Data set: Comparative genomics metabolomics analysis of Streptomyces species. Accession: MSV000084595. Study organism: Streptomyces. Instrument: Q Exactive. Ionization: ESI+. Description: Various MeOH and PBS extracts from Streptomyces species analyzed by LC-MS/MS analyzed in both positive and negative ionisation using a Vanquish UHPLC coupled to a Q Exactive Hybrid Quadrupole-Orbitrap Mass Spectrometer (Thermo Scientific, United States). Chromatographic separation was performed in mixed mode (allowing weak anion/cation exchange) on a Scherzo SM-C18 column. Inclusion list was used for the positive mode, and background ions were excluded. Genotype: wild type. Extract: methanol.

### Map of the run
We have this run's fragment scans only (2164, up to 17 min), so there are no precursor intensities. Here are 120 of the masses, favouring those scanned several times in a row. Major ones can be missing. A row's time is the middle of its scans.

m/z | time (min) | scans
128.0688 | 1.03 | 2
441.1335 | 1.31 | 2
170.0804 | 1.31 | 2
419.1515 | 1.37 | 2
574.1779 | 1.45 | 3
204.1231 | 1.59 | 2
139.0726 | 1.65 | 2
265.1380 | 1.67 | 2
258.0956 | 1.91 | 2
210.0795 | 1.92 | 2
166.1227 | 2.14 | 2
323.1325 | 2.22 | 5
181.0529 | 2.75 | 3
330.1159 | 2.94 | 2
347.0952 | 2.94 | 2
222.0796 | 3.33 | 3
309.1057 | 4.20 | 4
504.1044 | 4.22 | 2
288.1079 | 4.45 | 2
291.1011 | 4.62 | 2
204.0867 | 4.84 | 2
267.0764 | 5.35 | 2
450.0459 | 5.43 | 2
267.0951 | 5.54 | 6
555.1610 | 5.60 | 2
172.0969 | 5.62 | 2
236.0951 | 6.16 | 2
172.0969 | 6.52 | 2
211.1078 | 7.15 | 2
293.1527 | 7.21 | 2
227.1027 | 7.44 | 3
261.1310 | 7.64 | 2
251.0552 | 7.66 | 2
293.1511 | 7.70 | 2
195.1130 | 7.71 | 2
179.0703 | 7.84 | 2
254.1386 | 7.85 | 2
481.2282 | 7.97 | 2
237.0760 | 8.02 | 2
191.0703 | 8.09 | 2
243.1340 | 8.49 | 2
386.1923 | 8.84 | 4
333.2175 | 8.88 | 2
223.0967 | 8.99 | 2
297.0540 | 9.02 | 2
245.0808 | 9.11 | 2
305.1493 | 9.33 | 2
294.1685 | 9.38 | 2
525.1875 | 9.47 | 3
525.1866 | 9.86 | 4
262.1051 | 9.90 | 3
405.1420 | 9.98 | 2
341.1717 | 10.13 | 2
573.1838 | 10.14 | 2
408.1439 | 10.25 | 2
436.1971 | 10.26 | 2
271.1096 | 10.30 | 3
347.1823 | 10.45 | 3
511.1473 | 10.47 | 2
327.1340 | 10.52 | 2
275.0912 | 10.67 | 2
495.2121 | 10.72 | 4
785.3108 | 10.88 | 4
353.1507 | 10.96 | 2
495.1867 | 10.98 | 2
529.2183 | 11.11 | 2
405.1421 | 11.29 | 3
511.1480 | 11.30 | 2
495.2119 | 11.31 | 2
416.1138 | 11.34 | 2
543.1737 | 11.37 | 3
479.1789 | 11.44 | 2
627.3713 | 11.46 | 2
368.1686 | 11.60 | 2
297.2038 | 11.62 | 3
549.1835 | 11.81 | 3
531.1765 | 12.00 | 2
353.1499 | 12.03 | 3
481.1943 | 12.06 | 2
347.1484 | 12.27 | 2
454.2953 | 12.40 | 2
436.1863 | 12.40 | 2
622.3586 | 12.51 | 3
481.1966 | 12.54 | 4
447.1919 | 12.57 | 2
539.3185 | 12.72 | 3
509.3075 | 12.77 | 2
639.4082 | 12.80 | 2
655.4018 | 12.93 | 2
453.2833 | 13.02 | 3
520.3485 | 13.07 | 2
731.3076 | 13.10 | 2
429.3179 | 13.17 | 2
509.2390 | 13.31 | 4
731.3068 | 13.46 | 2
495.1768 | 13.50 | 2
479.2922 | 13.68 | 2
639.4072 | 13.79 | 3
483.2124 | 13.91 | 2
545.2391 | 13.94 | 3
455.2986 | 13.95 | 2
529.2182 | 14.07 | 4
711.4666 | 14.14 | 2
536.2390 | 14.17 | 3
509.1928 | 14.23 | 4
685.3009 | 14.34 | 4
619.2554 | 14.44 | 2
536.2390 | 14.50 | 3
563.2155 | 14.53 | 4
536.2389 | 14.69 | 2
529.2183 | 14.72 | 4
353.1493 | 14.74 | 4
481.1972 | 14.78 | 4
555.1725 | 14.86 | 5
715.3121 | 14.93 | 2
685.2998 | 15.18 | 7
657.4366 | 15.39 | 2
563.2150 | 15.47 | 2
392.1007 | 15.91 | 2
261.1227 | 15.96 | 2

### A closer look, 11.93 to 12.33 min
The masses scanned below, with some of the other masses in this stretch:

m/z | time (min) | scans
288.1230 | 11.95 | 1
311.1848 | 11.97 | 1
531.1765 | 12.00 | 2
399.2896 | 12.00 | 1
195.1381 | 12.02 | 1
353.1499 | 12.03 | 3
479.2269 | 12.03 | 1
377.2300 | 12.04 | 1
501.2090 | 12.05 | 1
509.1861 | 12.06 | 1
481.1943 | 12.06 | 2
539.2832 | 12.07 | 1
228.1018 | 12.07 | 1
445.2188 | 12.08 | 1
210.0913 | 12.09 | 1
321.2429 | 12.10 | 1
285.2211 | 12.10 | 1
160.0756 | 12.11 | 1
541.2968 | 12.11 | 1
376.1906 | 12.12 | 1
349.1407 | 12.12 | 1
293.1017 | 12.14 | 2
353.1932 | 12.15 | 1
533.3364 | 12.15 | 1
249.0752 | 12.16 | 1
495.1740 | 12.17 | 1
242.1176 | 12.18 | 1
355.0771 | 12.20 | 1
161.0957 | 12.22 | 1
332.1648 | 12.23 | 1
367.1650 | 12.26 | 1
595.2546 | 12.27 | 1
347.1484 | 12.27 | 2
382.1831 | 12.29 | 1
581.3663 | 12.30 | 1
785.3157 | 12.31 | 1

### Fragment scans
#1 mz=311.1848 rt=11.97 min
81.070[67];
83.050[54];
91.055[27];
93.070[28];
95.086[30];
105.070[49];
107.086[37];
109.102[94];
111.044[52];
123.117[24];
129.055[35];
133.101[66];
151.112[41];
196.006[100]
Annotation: Ion formula C17H27O5+; adduct and structure open. Another ion of the same compound would help confirm this. (p = 0.93).
Assigned peaks:
81.070 C6H9+
83.050 C5H7O+
91.055 C7H7+
93.070 C7H9+
95.086 C7H11+
105.070 C8H9+
107.086 C8H11+
109.102 C8H13+
111.044 C6H7O2+
123.117 C9H15+
129.055 C6H9O3+
133.101 C10H13+
151.112 C10H15O+

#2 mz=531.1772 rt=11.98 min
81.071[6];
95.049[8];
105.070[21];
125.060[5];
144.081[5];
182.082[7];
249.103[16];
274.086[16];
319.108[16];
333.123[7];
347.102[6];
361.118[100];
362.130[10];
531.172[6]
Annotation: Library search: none. Formula: undetermined. Small ions: 144.081 C10H10N+, 105.070 C8H9+, 95.049 C6H7O+, 81.071 C6H9+.

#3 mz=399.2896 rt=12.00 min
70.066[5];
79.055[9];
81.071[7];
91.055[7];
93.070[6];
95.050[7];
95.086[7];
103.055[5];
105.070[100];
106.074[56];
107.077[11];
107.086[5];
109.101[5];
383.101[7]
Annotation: Best ion formula, uncertain: C26H39O3+. (p = 0.65).
Assigned peaks:
79.055 C6H7+
81.071 C6H9+
91.055 C7H7+
93.070 C7H9+
95.050 C6H7O+
95.086 C7H11+
103.055 C8H7+
105.070 C8H9+
107.086 C8H11+
109.101 C8H13+

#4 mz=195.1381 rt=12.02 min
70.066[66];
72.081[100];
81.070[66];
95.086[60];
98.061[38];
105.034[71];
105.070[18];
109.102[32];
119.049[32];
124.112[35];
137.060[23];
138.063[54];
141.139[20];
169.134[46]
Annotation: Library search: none. Formula: undetermined. Small ions: 141.139 C8H17N2+, 124.112 C8H14N+, 109.102 C8H13+, 105.070 C8H9+, 95.086 C7H11+, 81.070 C6H9+.

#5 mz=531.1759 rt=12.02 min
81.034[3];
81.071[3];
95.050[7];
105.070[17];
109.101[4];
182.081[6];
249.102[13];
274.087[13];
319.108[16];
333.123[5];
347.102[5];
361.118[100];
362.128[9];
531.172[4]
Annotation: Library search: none. Tentative formulas, best first: C29H27N2O8+ 0.37. Small ions: 105.070 C8H9+, 95.050 C6H7O+.

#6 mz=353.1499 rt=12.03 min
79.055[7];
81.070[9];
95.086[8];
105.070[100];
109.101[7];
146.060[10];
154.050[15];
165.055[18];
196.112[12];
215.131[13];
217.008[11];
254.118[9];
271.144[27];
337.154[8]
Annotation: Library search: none. Tentative formulas, best first: C20H21N2O4+ 0.64. If right, neutral C20H20N2O4, [M+H]+. Under C20H21N2O4+: peaks explained: 271.144 C16H19N2O2+, 254.118 C16H16NO2+, 196.112 C14H14N+, 165.055 C9H9O3+, 154.050 C7H8NO3+, 146.060 C9H8NO+, 109.101 C8H13+, 105.070 C8H9+, 95.086 C7H11+, 81.070 C6H9+, 79.055 C6H7+.

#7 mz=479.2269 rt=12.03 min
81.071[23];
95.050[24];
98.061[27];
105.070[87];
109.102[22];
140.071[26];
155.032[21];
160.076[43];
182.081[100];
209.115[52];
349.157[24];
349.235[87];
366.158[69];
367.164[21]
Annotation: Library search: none. Formula: undetermined. Small ions: 160.076 C10H10NO+, 140.071 C7H10NO2+, 109.102 C8H13+, 105.070 C8H9+, 98.061 C5H8NO+, 95.050 C6H7O+.

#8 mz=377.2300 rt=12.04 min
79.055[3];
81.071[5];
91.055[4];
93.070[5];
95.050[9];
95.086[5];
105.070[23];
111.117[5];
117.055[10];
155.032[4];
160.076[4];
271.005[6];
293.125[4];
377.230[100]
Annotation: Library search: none. Formula: undetermined. Small ions: 117.055 C5H9O3+, 111.117 C8H15+, 105.070 C8H9+, 95.086 C7H11+, 95.050 C6H7O+, 93.070 C7H9+, 91.055 C7H7+, 79.055 C6H7+. Possible markers: 91.055 (benzyl or tropylium).

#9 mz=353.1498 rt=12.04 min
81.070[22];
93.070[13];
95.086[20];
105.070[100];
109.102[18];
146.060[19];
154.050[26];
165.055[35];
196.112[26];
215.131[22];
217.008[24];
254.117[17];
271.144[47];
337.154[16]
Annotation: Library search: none. Tentative formulas, best first: C20H21N2O4+ 0.77. If right, neutral C20H20N2O4, [M+H]+. Under C20H21N2O4+: fragments: 271.144 C16H19N2O2+, 254.117 C16H16NO2+, 196.112 C14H14N+, 165.055 C9H9O3+, 154.050 C7H8NO3+, 146.060 C9H8NO+, 109.102 C8H13+, 105.070 C8H9+, 95.086 C7H11+, 93.070 C7H9+, 81.070 C6H9+.

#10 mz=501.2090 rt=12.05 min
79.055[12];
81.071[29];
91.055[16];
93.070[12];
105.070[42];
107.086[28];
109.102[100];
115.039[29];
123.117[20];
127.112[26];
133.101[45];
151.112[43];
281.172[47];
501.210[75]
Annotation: Ion C25H34NaO9+, likely [M+Na]+ of C25H34O9; structure open. This scan alone may not settle the call. (p = 0.88).
Assigned peaks:
79.055 C6H7+
81.071 C6H9+
91.055 C7H7+
93.070 C7H9+
105.070 C8H9+
107.086 C8H11+
109.102 C8H13+
115.039 C5H7O3+
123.117 C9H15+
127.112 C8H15O+
133.101 C10H13+
151.112 C10H15O+
281.172 C14H26NaO4+
501.210 precursor

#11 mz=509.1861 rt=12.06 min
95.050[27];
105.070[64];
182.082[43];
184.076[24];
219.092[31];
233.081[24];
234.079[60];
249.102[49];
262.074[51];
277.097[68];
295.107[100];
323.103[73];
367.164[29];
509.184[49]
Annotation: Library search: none. Tentative formulas, best first: C26H29N4O5S+ 0.14. Small ions: 105.070 C8H9+, 95.050 C6H7O+.

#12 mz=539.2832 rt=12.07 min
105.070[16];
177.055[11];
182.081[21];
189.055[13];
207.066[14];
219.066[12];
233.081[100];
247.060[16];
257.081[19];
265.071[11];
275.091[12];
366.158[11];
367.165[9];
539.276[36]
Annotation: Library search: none. Formula: undetermined. Small ions: 105.070 C8H9+.

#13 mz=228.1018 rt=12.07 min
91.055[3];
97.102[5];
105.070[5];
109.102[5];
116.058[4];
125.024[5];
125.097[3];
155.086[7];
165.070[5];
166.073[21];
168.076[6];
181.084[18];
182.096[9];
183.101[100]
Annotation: Best ion formula, uncertain: C14H14NO2+. The call may need more than this one scan. Some main peaks are unassigned, so the spectrum may be mixed.

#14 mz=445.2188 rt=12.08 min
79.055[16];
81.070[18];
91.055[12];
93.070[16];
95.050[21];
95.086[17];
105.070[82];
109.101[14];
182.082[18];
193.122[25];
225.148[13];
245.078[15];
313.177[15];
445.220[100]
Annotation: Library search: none. Formula: undetermined. Neutral losses: C5H8O4 to 313.177. Small ions: 109.101 C8H13+, 105.070 C8H9+, 95.086 C7H11+, 95.050 C6H7O+, 93.070 C7H9+, 91.055 C7H7+, 81.070 C6H9+. Possible markers: 91.055 (benzyl or tropylium).

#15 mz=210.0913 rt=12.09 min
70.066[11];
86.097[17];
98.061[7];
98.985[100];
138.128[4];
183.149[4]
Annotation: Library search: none. Formula: undetermined. Small ions: 86.097 C5H12N+. Possible markers: 86.097 (leucine or isoleucine immonium).

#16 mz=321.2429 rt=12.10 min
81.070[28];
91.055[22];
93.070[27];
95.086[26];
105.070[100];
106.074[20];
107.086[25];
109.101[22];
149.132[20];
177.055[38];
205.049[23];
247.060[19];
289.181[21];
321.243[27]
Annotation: Ion C20H33O3+, likely [M+H]+ of C20H32O3; structure open. (p = 0.85).
Assigned peaks:
81.070 C6H9+
91.055 C7H7+
93.070 C7H9+
95.086 C7H11+
105.070 C8H9+
107.086 C8H11+
109.101 C8H13+
149.132 C11H17+
321.243 precursor

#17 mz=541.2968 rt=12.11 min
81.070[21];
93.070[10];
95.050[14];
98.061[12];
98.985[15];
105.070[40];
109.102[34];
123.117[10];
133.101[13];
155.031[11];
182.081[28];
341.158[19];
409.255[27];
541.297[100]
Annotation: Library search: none. Formula: undetermined. Neutral losses: C5H8O4 to 409.255. Small ions: 133.101 C10H13+, 123.117 C9H15+, 109.102 C8H13+, 105.070 C8H9+, 98.061 C5H8NO+, 95.050 C6H7O+, 93.070 C7H9+, 81.070 C6H9+.

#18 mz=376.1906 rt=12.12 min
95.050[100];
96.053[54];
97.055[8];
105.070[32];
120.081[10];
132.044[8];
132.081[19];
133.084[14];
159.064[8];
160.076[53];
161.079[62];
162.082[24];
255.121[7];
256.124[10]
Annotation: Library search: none. Formula: undetermined. Small ions: 132.081 C9H10N+, 132.044 C8H6NO+, 120.081 C8H10N+, 105.070 C8H9+, 95.050 C6H7O+.

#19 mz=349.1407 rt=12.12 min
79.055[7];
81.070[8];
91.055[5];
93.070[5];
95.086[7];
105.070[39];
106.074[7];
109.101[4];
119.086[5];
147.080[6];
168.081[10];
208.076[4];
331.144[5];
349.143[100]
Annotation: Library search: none. Formula: undetermined. Small ions: 147.080 C10H11O+, 119.086 C9H11+, 109.101 C8H13+, 105.070 C8H9+, 95.086 C7H11+, 93.070 C7H9+, 91.055 C7H7+, 81.070 C6H9+.

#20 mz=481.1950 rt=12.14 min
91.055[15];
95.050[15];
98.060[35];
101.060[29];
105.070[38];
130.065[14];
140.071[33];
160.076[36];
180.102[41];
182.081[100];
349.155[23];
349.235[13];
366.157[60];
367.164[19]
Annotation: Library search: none. Tentative formulas, best first: C24H30N2NaO7+ 0.16. Small ions: 140.071 C7H10NO2+, 130.065 C9H8N+, 105.070 C8H9+, 101.060 C5H9O2+, 98.060 C5H8NO+, 95.050 C6H7O+, 91.055 C7H7+. Possible markers: 91.055 (benzyl or tropylium).

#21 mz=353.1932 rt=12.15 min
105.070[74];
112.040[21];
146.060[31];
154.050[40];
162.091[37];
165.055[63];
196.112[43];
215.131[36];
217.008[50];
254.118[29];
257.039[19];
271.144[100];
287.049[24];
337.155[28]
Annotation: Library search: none. Formula: undetermined. Small ions: 146.060 C9H8NO+, 112.040 C5H6NO2+, 105.070 C8H9+.

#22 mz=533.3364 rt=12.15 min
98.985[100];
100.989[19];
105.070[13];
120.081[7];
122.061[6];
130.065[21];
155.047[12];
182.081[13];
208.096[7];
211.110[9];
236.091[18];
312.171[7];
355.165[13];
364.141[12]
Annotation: Best ion formula, uncertain: C24H55O8P2+. (p = 0.60).
Assigned peaks:
98.985 H4O4P+
105.070 C8H9+
155.047 C4H12O4P+
211.110 C8H20O4P+

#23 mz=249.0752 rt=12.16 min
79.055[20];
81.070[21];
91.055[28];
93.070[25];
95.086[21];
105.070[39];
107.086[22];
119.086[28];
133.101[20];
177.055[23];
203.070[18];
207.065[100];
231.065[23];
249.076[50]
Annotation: Ion C13H13O5+, likely [M+H]+ of C13H12O5; structure open. (p = 0.82).
Assigned peaks:
79.055 C6H7+
81.070 C6H9+
91.055 C7H7+
93.070 C7H9+
105.070 C8H9+
119.086 C9H11+
133.101 C10H13+
177.055 C10H9O3+
203.070 C12H11O3+
207.065 C11H11O4+
231.065 C13H11O4+
249.076 precursor

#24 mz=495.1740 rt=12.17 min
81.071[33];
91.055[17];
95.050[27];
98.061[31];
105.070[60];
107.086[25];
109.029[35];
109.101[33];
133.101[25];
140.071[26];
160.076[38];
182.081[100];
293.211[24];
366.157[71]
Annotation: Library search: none. Formula: undetermined. Small ions: 160.076 C10H10NO+, 140.071 C7H10NO2+, 133.101 C10H13+, 109.101 C8H13+, 109.029 C6H5O2+, 107.086 C8H11+, 105.070 C8H9+, 98.061 C5H8NO+, 95.050 C6H7O+, 91.055 C7H7+. Possible markers: 91.055 (benzyl or tropylium).

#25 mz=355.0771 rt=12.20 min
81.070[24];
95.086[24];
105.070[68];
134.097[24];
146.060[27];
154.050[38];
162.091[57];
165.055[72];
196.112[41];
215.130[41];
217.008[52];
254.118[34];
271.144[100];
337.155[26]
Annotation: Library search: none. Formula: undetermined. Small ions: 154.050 C7H8NO3+, 146.060 C9H8NO+, 134.097 C9H12N+, 105.070 C8H9+, 95.086 C7H11+, 81.070 C6H9+.

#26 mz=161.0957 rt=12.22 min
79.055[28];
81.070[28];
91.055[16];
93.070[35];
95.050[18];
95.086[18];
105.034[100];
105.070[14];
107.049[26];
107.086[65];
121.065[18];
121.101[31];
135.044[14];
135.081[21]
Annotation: Ion formula C11H13O+; adduct and structure open. (p = 1.00).
Assigned peaks:
79.055 C6H7+
81.070 C6H9+
91.055 C7H7+
93.070 C7H9+
95.050 C6H7O+
95.086 C7H11+
105.034 C7H5O+
105.070 C8H9+
107.049 C7H7O+
107.086 C8H11+
121.065 C8H9O+
135.081 C9H11O+

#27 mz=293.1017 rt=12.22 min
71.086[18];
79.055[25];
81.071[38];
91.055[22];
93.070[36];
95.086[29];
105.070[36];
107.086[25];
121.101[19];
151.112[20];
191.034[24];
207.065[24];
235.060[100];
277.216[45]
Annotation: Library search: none. Formula: undetermined. Small ions: 151.112 C10H15O+, 121.101 C9H13+, 107.086 C8H11+, 105.070 C8H9+, 95.086 C7H11+, 93.070 C7H9+, 91.055 C7H7+, 81.071 C6H9+, 79.055 C6H7+. Possible markers: 91.055 (benzyl or tropylium).

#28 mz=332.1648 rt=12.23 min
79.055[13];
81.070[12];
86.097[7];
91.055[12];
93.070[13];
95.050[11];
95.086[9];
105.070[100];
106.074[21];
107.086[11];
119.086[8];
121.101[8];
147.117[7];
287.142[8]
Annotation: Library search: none. Tentative formulas, best first: C22H22NO2+ 0.77. If right, neutral C22H21NO2, [M+H]+. Under C22H22NO2+: assigned product ions: 147.117 C11H15+, 121.101 C9H13+, 119.086 C9H11+, 107.086 C8H11+, 105.070 C8H9+, 95.086 C7H11+, 95.050 C6H7O+, 93.070 C7H9+, 91.055 C7H7+, 86.097 C5H12N+, 81.070 C6H9+, 79.055 C6H7+.

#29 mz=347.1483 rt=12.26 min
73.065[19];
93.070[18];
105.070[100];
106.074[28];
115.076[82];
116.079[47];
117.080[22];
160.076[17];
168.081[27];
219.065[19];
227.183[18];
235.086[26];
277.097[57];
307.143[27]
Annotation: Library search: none. Formula: undetermined. Small ions: 160.076 C10H10NO+, 115.076 C6H11O2+, 105.070 C8H9+, 93.070 C7H9+, 73.065 C4H9O+.

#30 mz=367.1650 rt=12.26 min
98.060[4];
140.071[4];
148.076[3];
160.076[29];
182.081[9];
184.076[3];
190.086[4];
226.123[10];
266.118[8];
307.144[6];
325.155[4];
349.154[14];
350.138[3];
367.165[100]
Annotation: Ion C21H23N2O4+, likely [M+H]+ of C21H22N2O4; structure open. (p = 0.93).
Structure candidates for C21H22N2O4 [M+H]+, most likely first:
Speradine a, CC(=O)C1=C(O)C2C3C4C(=O)N(C)c5cccc(c54)CC3C(C)(C)N2C1=O (0.23)
not listed (0.77)
Assigned peaks:
98.060 C5H8NO+
140.071 C7H10NO2+
148.076 C9H10NO+
160.076 C10H10NO+
182.081 C9H12NO3+
184.076 C12H10NO+
190.086 C11H12NO2+
226.123 C15H16NO+
266.118 C17H16NO2+
325.155 C19H21N2O3+
367.165 precursor

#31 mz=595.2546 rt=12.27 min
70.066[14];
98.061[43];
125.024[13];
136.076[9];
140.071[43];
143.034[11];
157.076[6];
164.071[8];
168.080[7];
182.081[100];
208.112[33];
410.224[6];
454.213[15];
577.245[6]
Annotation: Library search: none. Tentative formulas, best first: C26H39N6O8S+ 0.29; C34H35N4O6+ 0.10. Small ions: 157.076 C10H9N2+, 143.034 C6H7O4+, 140.071 C7H10NO2+, 136.076 C8H10NO+, 125.024 C6H5O3+, 98.061 C5H8NO+.

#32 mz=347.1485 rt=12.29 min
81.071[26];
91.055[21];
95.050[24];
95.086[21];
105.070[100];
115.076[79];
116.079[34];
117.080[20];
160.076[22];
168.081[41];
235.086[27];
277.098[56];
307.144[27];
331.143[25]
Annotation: Best ion formula, uncertain: C19H23O6+. Another ion of the same compound would help confirm this. Some main peaks are unassigned, so the spectrum may be mixed.

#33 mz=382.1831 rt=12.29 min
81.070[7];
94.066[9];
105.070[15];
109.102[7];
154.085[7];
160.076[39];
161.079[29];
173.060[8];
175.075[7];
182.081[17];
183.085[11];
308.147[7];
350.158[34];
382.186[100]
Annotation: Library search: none. Formula: undetermined. Neutral losses: CH4O to 350.158. Small ions: 160.076 C10H10NO+, 109.102 C8H13+, 105.070 C8H9+, 94.066 C6H8N+, 81.070 C6H9+.

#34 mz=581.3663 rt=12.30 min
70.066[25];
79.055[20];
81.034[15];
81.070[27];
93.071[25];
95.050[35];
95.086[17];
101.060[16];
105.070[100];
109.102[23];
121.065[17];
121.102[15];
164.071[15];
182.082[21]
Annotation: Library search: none. Formula: undetermined. Small ions: 121.102 C9H13+, 121.065 C8H9O+, 105.070 C8H9+, 101.060 C5H9O2+, 95.086 C7H11+, 95.050 C6H7O+, 81.070 C6H9+, 79.055 C6H7+.

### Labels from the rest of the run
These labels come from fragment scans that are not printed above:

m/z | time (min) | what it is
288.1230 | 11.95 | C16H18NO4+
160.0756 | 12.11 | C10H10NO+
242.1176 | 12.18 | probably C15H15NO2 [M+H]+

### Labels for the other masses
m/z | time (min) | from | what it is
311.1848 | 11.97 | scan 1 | probably C17H27O5+
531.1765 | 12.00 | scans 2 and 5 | unlabelled
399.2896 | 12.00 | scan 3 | tentatively C26H39O3+
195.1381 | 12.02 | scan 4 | unlabelled
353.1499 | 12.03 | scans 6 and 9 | unlabelled
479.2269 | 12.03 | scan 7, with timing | probably [M+H]+ of the molecule that gives 501.2090 (C25H34O9)
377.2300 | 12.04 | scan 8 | unlabelled
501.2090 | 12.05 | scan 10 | probably C25H34O9 [M+Na]+
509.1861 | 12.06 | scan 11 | unlabelled
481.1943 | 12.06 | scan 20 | unlabelled
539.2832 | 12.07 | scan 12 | unlabelled
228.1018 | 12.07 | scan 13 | tentatively C14H14NO2+ (the spectrum may be mixed)
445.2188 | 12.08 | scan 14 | unlabelled
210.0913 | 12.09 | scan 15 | unlabelled
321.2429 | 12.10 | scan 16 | probably C20H32O3 [M+H]+
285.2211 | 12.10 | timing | probably [M+H-2H2O]+ of the molecule that gives 321.2429 (C20H32O3)
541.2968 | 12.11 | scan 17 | unlabelled
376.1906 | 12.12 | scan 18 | unlabelled
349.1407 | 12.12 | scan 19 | unlabelled
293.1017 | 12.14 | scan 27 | unlabelled
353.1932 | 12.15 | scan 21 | unlabelled
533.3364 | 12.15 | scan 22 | tentatively C24H55O8P2+
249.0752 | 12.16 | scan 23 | probably C13H12O5 [M+H]+
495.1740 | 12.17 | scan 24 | unlabelled
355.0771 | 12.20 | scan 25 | unlabelled
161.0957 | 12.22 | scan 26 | C11H13O+
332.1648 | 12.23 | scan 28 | unlabelled
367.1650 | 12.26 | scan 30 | probably C21H22N2O4 [M+H]+
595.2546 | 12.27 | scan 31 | unlabelled
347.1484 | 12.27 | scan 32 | tentatively C19H23O6+ (the spectrum may be mixed)
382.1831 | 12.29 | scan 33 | unlabelled
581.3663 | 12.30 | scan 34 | unlabelled
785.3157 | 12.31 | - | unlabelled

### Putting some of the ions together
- At 12.05 min, 2 masses probably come from one molecule, C25H34O9: 501.2090 [M+Na]+ and 479.2269 [M+H]+.
- At 12.10 min, 2 masses probably come from one molecule, C20H32O3: 321.2429 [M+H]+ and 285.2211 [M+H-2H2O]+.